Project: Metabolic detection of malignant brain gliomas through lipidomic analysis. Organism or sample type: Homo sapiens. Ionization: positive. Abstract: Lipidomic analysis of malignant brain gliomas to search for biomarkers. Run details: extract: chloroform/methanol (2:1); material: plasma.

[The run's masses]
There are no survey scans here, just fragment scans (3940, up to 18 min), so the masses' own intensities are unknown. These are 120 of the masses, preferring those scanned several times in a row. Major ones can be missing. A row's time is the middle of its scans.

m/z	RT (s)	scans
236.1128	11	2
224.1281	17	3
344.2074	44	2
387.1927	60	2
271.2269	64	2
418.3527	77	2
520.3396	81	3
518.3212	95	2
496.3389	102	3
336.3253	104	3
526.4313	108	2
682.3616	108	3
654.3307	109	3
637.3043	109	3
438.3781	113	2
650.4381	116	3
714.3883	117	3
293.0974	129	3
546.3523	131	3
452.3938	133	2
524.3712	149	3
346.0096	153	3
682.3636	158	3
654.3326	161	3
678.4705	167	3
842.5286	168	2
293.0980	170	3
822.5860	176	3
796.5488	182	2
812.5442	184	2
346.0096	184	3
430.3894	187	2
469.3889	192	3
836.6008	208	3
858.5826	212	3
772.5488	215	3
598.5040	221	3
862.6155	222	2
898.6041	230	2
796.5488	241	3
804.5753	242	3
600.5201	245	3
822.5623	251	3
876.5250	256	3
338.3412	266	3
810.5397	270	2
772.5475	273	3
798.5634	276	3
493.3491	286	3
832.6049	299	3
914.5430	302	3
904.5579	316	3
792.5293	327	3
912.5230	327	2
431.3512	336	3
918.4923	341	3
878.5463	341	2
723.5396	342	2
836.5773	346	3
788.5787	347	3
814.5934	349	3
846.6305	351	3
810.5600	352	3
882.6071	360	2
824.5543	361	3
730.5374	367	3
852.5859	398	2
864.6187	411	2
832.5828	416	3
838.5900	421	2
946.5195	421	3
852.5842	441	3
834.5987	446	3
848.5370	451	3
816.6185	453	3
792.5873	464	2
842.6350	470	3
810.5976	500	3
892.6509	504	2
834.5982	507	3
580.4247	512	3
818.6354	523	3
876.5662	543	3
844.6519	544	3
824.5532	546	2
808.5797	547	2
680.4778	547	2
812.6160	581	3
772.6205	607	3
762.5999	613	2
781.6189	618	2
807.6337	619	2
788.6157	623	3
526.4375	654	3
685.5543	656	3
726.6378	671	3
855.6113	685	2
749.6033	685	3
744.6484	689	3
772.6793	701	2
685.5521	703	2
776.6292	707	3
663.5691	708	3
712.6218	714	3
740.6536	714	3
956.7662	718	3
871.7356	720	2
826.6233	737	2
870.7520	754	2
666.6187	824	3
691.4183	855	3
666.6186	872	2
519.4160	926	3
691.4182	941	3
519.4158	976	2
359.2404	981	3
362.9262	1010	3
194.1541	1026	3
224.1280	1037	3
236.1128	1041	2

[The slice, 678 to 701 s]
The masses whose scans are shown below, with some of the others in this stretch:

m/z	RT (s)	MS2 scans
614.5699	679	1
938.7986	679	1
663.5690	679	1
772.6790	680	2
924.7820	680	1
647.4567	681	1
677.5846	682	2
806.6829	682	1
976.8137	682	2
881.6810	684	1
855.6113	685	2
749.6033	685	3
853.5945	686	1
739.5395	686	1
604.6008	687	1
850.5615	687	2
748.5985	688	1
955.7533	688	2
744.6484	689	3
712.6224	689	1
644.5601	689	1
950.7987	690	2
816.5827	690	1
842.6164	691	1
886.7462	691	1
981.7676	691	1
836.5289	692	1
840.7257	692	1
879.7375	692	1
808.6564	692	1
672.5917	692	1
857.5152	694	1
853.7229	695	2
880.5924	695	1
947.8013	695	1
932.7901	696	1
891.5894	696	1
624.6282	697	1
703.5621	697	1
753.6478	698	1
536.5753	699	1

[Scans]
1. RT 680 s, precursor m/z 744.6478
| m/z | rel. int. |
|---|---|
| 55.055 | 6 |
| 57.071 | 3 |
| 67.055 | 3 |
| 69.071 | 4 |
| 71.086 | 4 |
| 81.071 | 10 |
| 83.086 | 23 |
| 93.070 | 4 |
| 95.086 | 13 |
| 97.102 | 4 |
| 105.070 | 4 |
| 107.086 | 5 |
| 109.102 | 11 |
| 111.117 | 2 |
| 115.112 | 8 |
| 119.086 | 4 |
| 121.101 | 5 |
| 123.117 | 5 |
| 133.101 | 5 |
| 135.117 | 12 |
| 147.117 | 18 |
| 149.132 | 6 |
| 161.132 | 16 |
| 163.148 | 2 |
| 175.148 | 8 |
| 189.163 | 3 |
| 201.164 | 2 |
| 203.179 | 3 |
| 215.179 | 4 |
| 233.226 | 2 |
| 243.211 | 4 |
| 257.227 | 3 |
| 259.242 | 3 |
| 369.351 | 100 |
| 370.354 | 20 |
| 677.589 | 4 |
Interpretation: C47H86NO5+; most likely C47H82O5 as [M+NH4]+. No structure assigned.
Peak assignments: 369.351 C27H45+ | 243.211 C18H27+ | 215.179 C16H23+ | 175.148 C13H19+ | 161.132 C12H17+ | 149.132 C11H17+ | 147.117 C11H15+ | 135.117 C10H15+ | 133.101 C10H13+ | 123.117 C9H15+ | 121.101 C9H13+ | 115.112 C7H15O+ | 109.102 C8H13+ | 107.086 C8H11+ | 95.086 C7H11+ | 93.070 C7H9+ | 83.086 C6H11+ | 81.071 C6H9+ | 71.086 C5H11+ | 69.071 C5H9+ | 55.055 C4H7+

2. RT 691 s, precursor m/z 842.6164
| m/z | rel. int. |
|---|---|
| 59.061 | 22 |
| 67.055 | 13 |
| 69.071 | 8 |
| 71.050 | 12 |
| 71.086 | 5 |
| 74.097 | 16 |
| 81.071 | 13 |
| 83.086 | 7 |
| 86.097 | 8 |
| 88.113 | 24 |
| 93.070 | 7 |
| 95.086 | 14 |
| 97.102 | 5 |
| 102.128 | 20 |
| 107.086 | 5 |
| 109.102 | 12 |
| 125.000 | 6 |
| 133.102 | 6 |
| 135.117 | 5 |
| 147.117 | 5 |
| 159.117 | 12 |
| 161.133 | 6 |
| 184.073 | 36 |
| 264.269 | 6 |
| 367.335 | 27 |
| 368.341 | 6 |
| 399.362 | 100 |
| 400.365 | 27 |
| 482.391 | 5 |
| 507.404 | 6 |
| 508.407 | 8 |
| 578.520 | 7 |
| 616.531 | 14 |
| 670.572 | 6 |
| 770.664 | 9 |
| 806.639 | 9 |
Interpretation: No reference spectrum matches. Formula: undetermined. Low-mass fragments fit 161.133 C12H17+, 159.117 C12H15+, 147.117 C11H15+, 135.117 C10H15+, 133.102 C10H13+, 109.102 C8H13+, 107.086 C8H11+, 102.128 C6H16N+, 95.086 C7H11+, 93.070 C7H9+, 88.113 C5H14N+, 86.097 C5H12N+, 83.086 C6H11+, 81.071 C6H9+, 74.097 C4H12N+, 71.086 C5H11+, 71.050 C4H7O+, 69.071 C5H9+, 67.055 C5H7+, 59.061 C2H7N2+.

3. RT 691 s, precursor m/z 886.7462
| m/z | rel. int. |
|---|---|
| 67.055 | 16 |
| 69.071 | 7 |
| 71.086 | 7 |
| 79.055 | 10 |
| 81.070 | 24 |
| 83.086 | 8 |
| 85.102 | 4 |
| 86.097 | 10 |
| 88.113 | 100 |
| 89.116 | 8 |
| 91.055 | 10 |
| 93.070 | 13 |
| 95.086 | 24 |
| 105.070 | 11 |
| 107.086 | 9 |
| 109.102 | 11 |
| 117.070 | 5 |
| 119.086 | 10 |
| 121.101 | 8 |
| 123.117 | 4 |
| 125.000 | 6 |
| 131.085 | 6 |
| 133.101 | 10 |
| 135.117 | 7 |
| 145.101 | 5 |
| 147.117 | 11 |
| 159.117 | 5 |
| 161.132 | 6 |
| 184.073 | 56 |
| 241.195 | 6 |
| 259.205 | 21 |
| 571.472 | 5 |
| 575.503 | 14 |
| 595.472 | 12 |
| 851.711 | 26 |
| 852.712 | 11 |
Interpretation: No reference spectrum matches. Formula: undetermined. Precursor loses H2O + NH3 to 851.711. Low-mass fragments fit 147.117 C11H15+, 135.117 C10H15+, 133.101 C10H13+, 131.085 C10H11+, 121.101 C9H13+, 119.086 C9H11+, 109.102 C8H13+, 107.086 C8H11+, 105.070 C8H9+, 95.086 C7H11+, 93.070 C7H9+, 91.055 C7H7+, 88.113 C5H14N+, 86.097 C5H12N+, 83.086 C6H11+, 81.070 C6H9+, 79.055 C6H7+, 71.086 C5H11+, 69.071 C5H9+, 67.055 C5H7+.

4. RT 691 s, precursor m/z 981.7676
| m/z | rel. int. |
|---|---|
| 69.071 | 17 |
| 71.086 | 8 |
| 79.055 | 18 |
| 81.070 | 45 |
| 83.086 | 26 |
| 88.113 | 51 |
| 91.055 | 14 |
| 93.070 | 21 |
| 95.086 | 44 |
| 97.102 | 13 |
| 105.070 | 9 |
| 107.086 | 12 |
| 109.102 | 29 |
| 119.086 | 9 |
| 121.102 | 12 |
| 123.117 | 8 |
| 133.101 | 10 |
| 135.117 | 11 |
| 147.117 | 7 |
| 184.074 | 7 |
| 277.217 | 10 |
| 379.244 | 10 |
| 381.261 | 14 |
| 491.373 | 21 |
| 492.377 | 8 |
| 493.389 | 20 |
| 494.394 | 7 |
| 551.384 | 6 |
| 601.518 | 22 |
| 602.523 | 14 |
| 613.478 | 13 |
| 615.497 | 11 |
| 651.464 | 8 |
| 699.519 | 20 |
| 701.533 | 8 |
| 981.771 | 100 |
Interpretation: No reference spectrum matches. Formula: undetermined. Low-mass fragments fit 147.117 C11H15+, 135.117 C10H15+, 133.101 C10H13+, 123.117 C9H15+, 121.102 C9H13+, 119.086 C9H11+, 109.102 C8H13+, 107.086 C8H11+, 105.070 C8H9+, 97.102 C7H13+, 95.086 C7H11+, 93.070 C7H9+, 91.055 C7H7+, 88.113 C5H14N+, 83.086 C6H11+, 81.070 C6H9+, 79.055 C6H7+, 71.086 C5H11+, 69.071 C5H9+. Commonly read as 91.055 (benzyl or tropylium), though other structures fit.

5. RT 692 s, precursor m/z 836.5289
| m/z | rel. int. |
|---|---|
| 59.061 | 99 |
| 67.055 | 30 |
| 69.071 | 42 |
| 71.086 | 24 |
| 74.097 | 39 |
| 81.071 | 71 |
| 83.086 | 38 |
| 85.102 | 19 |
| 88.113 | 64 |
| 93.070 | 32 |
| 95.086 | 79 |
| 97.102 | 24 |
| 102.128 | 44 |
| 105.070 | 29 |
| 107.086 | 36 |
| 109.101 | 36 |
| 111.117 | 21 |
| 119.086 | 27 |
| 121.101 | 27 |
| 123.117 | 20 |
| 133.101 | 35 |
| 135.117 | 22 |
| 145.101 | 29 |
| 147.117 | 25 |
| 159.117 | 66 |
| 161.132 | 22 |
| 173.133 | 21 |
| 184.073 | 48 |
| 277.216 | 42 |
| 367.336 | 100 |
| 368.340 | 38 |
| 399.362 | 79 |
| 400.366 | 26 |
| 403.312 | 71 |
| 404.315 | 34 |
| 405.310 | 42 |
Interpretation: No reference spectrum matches. Formula: undetermined. Low-mass fragments fit 173.133 C13H17+, 159.117 C12H15+, 147.117 C11H15+, 145.101 C11H13+, 135.117 C10H15+, 133.101 C10H13+, 123.117 C9H15+, 121.101 C9H13+, 119.086 C9H11+, 111.117 C8H15+, 109.101 C8H13+, 107.086 C8H11+, 105.070 C8H9+, 102.128 C6H16N+, 97.102 C7H13+, 95.086 C7H11+, 93.070 C7H9+, 88.113 C5H14N+, 85.102 C6H13+, 83.086 C6H11+, 81.071 C6H9+, 74.097 C4H12N+, 71.086 C5H11+, 69.071 C5H9+, 67.055 C5H7+, 59.061 C2H7N2+.

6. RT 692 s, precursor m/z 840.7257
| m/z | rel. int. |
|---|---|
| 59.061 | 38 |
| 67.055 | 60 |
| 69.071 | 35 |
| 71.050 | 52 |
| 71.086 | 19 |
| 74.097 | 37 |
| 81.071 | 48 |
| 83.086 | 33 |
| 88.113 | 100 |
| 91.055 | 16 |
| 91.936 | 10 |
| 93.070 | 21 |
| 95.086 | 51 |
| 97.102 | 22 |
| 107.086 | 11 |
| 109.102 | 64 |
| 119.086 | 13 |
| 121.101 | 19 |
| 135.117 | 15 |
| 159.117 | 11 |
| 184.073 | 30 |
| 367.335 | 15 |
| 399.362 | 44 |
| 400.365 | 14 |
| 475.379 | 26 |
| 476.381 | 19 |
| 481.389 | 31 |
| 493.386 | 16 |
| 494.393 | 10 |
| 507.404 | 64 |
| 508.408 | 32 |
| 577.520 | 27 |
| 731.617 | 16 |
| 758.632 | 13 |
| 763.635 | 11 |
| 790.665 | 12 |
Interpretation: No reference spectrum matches. Formula: undetermined. Low-mass fragments fit 159.117 C12H15+, 135.117 C10H15+, 121.101 C9H13+, 119.086 C9H11+, 109.102 C8H13+, 107.086 C8H11+, 97.102 C7H13+, 95.086 C7H11+, 93.070 C7H9+, 91.055 C7H7+, 88.113 C5H14N+, 83.086 C6H11+, 81.071 C6H9+, 74.097 C4H12N+, 71.086 C5H11+, 71.050 C4H7O+, 69.071 C5H9+, 67.055 C5H7+, 59.061 C2H7N2+. Commonly read as 91.055 (benzyl or tropylium), though other structures fit.

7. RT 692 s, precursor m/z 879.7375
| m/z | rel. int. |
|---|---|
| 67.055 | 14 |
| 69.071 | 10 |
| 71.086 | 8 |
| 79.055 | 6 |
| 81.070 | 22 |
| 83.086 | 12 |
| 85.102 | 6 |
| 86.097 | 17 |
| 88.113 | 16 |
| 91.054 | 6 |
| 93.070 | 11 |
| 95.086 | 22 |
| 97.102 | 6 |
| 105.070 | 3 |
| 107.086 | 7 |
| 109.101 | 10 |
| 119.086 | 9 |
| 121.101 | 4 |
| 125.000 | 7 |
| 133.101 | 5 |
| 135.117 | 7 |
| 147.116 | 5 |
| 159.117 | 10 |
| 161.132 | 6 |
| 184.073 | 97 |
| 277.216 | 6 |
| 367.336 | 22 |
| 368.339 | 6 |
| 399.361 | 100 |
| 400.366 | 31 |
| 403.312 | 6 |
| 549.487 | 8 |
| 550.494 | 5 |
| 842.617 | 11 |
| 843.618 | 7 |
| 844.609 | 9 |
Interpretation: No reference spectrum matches. Formula: undetermined. Low-mass fragments fit 135.117 C10H15+, 133.101 C10H13+, 119.086 C9H11+, 109.101 C8H13+, 107.086 C8H11+, 97.102 C7H13+, 95.086 C7H11+, 93.070 C7H9+, 91.054 C7H7+, 88.113 C5H14N+, 86.097 C5H12N+, 85.102 C6H13+, 83.086 C6H11+, 81.070 C6H9+, 79.055 C6H7+, 71.086 C5H11+, 69.071 C5H9+, 67.055 C5H7+.

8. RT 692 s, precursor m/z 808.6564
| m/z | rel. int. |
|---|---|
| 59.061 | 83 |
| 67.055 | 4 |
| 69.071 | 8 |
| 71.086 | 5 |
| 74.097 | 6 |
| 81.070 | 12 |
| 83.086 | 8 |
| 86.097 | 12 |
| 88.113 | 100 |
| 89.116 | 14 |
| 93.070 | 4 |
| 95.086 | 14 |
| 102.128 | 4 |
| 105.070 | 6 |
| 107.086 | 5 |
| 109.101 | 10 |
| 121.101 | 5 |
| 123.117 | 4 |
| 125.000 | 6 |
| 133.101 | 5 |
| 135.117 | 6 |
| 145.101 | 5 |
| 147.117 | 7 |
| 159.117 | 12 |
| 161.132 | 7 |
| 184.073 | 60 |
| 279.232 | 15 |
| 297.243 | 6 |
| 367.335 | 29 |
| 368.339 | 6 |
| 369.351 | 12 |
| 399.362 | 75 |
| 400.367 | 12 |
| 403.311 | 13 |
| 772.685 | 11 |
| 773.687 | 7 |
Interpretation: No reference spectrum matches. Formula: undetermined. Precursor loses HCl to 772.685. Low-mass fragments fit 147.117 C11H15+, 145.101 C11H13+, 135.117 C10H15+, 133.101 C10H13+, 109.101 C8H13+, 107.086 C8H11+, 105.070 C8H9+, 95.086 C7H11+, 88.113 C5H14N+, 86.097 C5H12N+, 83.086 C6H11+, 81.070 C6H9+, 74.097 C4H12N+, 71.086 C5H11+, 69.071 C5H9+, 59.061 C2H7N2+.

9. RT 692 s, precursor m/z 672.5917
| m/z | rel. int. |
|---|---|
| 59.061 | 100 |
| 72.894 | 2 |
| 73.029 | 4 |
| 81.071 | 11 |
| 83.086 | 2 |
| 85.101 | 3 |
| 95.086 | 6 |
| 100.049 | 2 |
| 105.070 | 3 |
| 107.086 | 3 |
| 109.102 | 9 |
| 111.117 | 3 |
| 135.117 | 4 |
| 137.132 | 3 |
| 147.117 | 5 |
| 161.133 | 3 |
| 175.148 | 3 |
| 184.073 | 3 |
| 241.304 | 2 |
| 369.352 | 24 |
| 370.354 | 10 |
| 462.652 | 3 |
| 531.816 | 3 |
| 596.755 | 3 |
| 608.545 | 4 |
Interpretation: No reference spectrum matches. Formula: undetermined. Low-mass fragments fit 109.102 C8H13+, 95.086 C7H11+, 81.071 C6H9+, 59.061 C2H7N2+.

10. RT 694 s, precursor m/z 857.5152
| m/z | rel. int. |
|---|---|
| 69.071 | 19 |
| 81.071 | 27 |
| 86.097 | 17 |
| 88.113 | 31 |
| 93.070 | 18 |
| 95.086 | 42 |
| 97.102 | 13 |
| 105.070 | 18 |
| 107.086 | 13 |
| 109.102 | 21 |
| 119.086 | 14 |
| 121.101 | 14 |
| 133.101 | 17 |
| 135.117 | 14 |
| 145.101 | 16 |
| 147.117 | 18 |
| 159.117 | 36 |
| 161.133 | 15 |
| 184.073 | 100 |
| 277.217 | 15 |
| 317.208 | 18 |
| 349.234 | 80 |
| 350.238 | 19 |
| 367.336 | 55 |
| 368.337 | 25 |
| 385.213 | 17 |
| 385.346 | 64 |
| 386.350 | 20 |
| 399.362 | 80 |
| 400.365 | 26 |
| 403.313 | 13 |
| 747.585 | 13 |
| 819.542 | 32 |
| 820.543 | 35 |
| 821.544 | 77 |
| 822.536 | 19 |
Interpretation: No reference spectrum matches. Formula: undetermined. Precursor loses HCl to 821.544. Low-mass fragments fit 161.133 C12H17+, 159.117 C12H15+, 147.117 C11H15+, 145.101 C11H13+, 135.117 C10H15+, 133.101 C10H13+, 121.101 C9H13+, 119.086 C9H11+, 109.102 C8H13+, 107.086 C8H11+, 105.070 C8H9+, 97.102 C7H13+, 95.086 C7H11+, 93.070 C7H9+, 88.113 C5H14N+, 86.097 C5H12N+, 81.071 C6H9+, 69.071 C5H9+.

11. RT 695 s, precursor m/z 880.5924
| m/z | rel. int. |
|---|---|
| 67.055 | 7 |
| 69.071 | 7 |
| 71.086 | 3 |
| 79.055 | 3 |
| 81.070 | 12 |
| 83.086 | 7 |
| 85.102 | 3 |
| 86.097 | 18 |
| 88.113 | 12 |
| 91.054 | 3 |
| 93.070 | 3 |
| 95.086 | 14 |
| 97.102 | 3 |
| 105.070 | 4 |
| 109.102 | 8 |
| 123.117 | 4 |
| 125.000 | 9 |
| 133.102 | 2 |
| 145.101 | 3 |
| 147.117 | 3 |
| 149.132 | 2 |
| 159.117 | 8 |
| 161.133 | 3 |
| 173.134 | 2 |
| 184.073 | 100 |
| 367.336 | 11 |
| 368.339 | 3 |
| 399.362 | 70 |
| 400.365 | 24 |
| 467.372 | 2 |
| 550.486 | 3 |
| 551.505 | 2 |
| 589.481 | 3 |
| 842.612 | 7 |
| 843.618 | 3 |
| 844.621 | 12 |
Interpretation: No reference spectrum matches. Formula: undetermined. Precursor loses HCl to 844.621. Low-mass fragments fit 159.117 C12H15+, 109.102 C8H13+, 95.086 C7H11+, 88.113 C5H14N+, 86.097 C5H12N+, 83.086 C6H11+, 81.070 C6H9+, 69.071 C5H9+, 67.055 C5H7+.

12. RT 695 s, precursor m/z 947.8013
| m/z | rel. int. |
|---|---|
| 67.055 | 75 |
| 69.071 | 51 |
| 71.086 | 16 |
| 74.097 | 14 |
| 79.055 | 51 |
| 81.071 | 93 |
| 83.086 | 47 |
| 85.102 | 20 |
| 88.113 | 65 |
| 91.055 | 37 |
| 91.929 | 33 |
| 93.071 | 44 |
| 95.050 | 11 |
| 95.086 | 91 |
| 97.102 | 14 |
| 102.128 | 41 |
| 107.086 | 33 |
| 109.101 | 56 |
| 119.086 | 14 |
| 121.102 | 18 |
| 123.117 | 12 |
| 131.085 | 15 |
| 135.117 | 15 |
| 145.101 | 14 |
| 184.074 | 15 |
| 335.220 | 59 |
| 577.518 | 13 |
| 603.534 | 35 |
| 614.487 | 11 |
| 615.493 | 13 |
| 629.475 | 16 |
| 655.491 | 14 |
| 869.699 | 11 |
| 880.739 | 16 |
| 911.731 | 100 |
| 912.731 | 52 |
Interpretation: Ion formula probably C57H107N2O8+. Another ion of the same compound would help confirm this.
Peak assignments: 880.739 C56H98NO6+ | 655.491 C36H67N2O8+ | 629.475 C34H65N2O8+ | 615.493 C34H67N2O7+ | 335.220 C15H31N2O6+ | 145.101 C11H13+ | 135.117 C10H15+ | 131.085 C10H11+ | 123.117 C9H15+ | 121.102 C9H13+ | 119.086 C9H11+ | 109.101 C8H13+ | 107.086 C8H11+ | 102.128 C6H16N+ | 97.102 C7H13+ | 95.086 C7H11+ | 95.050 C6H7O+ | 93.071 C7H9+ | 91.055 C7H7+ | 88.113 C5H14N+ | 85.102 C6H13+ | 83.086 C6H11+ | 81.071 C6H9+ | 79.055 C6H7+ | 74.097 C4H12N+ | 71.086 C5H11+ | 69.071 C5H9+ | 67.055 C5H7+

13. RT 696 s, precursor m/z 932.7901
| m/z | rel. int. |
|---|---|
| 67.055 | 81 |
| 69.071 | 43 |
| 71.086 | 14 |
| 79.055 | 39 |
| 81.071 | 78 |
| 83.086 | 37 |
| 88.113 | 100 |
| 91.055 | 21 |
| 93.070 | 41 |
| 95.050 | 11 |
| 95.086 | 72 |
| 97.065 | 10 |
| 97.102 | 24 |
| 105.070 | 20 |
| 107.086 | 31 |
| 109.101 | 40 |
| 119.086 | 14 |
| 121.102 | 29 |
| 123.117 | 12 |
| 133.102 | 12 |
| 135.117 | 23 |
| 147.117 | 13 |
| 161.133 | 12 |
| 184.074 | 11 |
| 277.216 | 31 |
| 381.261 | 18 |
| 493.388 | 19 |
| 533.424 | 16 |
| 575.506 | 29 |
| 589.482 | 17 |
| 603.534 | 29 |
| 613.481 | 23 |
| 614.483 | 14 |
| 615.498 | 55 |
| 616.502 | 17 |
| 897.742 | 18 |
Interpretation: Ion formula probably C57H106NO8+.
Peak assignments: 615.498 C39H67O5+ | 603.534 C39H71O4+ | 589.482 C37H65O5+ | 575.506 C37H67O4+ | 533.424 C33H57O5+ | 493.388 C30H53O5+ | 381.261 C29H33+ | 277.216 C18H29O2+ | 161.133 C12H17+ | 147.117 C11H15+ | 135.117 C10H15+ | 133.102 C10H13+ | 123.117 C9H15+ | 121.102 C9H13+ | 119.086 C9H11+ | 109.101 C8H13+ | 107.086 C8H11+ | 105.070 C8H9+ | 97.102 C7H13+ | 97.065 C6H9O+ | 95.086 C7H11+ | 95.050 C6H7O+ | 93.070 C7H9+ | 91.055 C7H7+ | 83.086 C6H11+ | 81.071 C6H9+ | 79.055 C6H7+ | 71.086 C5H11+ | 69.071 C5H9+ | 67.055 C5H7+

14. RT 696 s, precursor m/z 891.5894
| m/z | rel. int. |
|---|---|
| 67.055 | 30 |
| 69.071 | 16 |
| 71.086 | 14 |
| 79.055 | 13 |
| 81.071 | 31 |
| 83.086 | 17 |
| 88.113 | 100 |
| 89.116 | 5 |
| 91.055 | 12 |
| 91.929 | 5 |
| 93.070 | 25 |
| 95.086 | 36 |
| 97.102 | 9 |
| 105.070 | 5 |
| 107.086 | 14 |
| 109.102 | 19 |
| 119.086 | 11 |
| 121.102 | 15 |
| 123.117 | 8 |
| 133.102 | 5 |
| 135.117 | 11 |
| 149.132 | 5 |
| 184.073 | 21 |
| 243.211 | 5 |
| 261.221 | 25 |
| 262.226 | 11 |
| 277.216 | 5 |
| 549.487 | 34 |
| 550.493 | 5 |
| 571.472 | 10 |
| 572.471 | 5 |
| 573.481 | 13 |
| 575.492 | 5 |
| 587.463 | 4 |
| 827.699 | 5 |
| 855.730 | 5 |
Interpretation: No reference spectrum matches. Formula: undetermined. Low-mass fragments fit 135.117 C10H15+, 133.102 C10H13+, 123.117 C9H15+, 121.102 C9H13+, 119.086 C9H11+, 109.102 C8H13+, 107.086 C8H11+, 105.070 C8H9+, 97.102 C7H13+, 95.086 C7H11+, 93.070 C7H9+, 91.055 C7H7+, 88.113 C5H14N+, 83.086 C6H11+, 81.071 C6H9+, 79.055 C6H7+, 71.086 C5H11+, 69.071 C5H9+, 67.055 C5H7+.

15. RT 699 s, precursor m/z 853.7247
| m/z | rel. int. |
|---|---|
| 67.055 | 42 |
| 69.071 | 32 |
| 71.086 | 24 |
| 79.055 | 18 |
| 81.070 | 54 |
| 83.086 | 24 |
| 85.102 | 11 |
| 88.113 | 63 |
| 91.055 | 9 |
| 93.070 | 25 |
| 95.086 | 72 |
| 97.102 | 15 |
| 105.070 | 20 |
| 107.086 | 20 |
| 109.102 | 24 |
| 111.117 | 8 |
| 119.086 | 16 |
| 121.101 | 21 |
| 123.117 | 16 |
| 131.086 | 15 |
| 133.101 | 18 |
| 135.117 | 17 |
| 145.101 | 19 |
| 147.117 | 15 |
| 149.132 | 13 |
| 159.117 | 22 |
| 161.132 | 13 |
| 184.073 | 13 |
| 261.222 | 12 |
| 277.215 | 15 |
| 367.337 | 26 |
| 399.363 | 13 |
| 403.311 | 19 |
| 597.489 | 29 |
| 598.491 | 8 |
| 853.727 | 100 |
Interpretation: Ion formula probably C53H98NaO6+. This scan alone may not settle the call.
Peak assignments: 853.727 precursor | 597.489 C37H66NaO4+ | 277.215 C16H30NaO2+ | 261.222 C18H29O+ | 161.132 C12H17+ | 159.117 C12H15+ | 149.132 C11H17+ | 147.117 C11H15+ | 145.101 C11H13+ | 135.117 C10H15+ | 133.101 C10H13+ | 131.086 C10H11+ | 123.117 C9H15+ | 121.101 C9H13+ | 119.086 C9H11+ | 111.117 C8H15+ | 109.102 C8H13+ | 107.086 C8H11+ | 105.070 C8H9+ | 97.102 C7H13+ | 95.086 C7H11+ | 93.070 C7H9+ | 91.055 C7H7+ | 85.102 C6H13+ | 83.086 C6H11+ | 81.070 C6H9+ | 79.055 C6H7+ | 71.086 C5H11+ | 69.071 C5H9+ | 67.055 C5H7+

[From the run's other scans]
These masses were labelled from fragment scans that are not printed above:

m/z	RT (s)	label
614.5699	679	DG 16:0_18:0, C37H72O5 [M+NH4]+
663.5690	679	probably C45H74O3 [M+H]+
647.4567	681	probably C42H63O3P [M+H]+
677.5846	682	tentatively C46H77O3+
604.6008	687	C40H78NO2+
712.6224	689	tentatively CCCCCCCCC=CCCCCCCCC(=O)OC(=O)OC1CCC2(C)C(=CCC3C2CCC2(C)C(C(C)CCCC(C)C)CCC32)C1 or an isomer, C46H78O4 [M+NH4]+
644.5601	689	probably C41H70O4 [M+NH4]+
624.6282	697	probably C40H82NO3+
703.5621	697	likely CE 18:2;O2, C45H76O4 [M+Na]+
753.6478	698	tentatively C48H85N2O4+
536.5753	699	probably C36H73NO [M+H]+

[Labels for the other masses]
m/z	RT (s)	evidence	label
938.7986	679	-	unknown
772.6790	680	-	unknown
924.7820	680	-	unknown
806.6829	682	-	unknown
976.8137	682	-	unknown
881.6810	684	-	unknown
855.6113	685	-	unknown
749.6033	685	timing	probably [M+Na]+ of the molecule that gives 744.6484 (C47H82O5), in a PEG-type series, so probably a contaminant
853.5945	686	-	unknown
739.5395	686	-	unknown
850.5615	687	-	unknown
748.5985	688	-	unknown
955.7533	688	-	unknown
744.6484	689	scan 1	probably C47H82O5 [M+NH4]+, in a PEG-type series, so probably a contaminant
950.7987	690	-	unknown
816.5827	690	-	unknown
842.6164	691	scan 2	unknown
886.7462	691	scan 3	unknown
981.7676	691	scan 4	unknown
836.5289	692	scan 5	unknown
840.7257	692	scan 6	unknown
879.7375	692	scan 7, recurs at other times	unknown (perhaps background, or a peak's tail)
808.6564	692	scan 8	unknown
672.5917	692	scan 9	unknown
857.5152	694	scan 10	unknown
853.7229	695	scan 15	tentatively C53H98NaO6+
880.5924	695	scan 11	unknown
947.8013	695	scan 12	tentatively C57H107N2O8+
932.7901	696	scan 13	tentatively C57H106NO8+
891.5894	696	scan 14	unknown

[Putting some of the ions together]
- At 689 s, 2 masses probably come from one molecule, C47H82O5, in a PEG-type series, so probably a contaminant: 744.6484 [M+NH4]+ and 749.6033 [M+Na]+.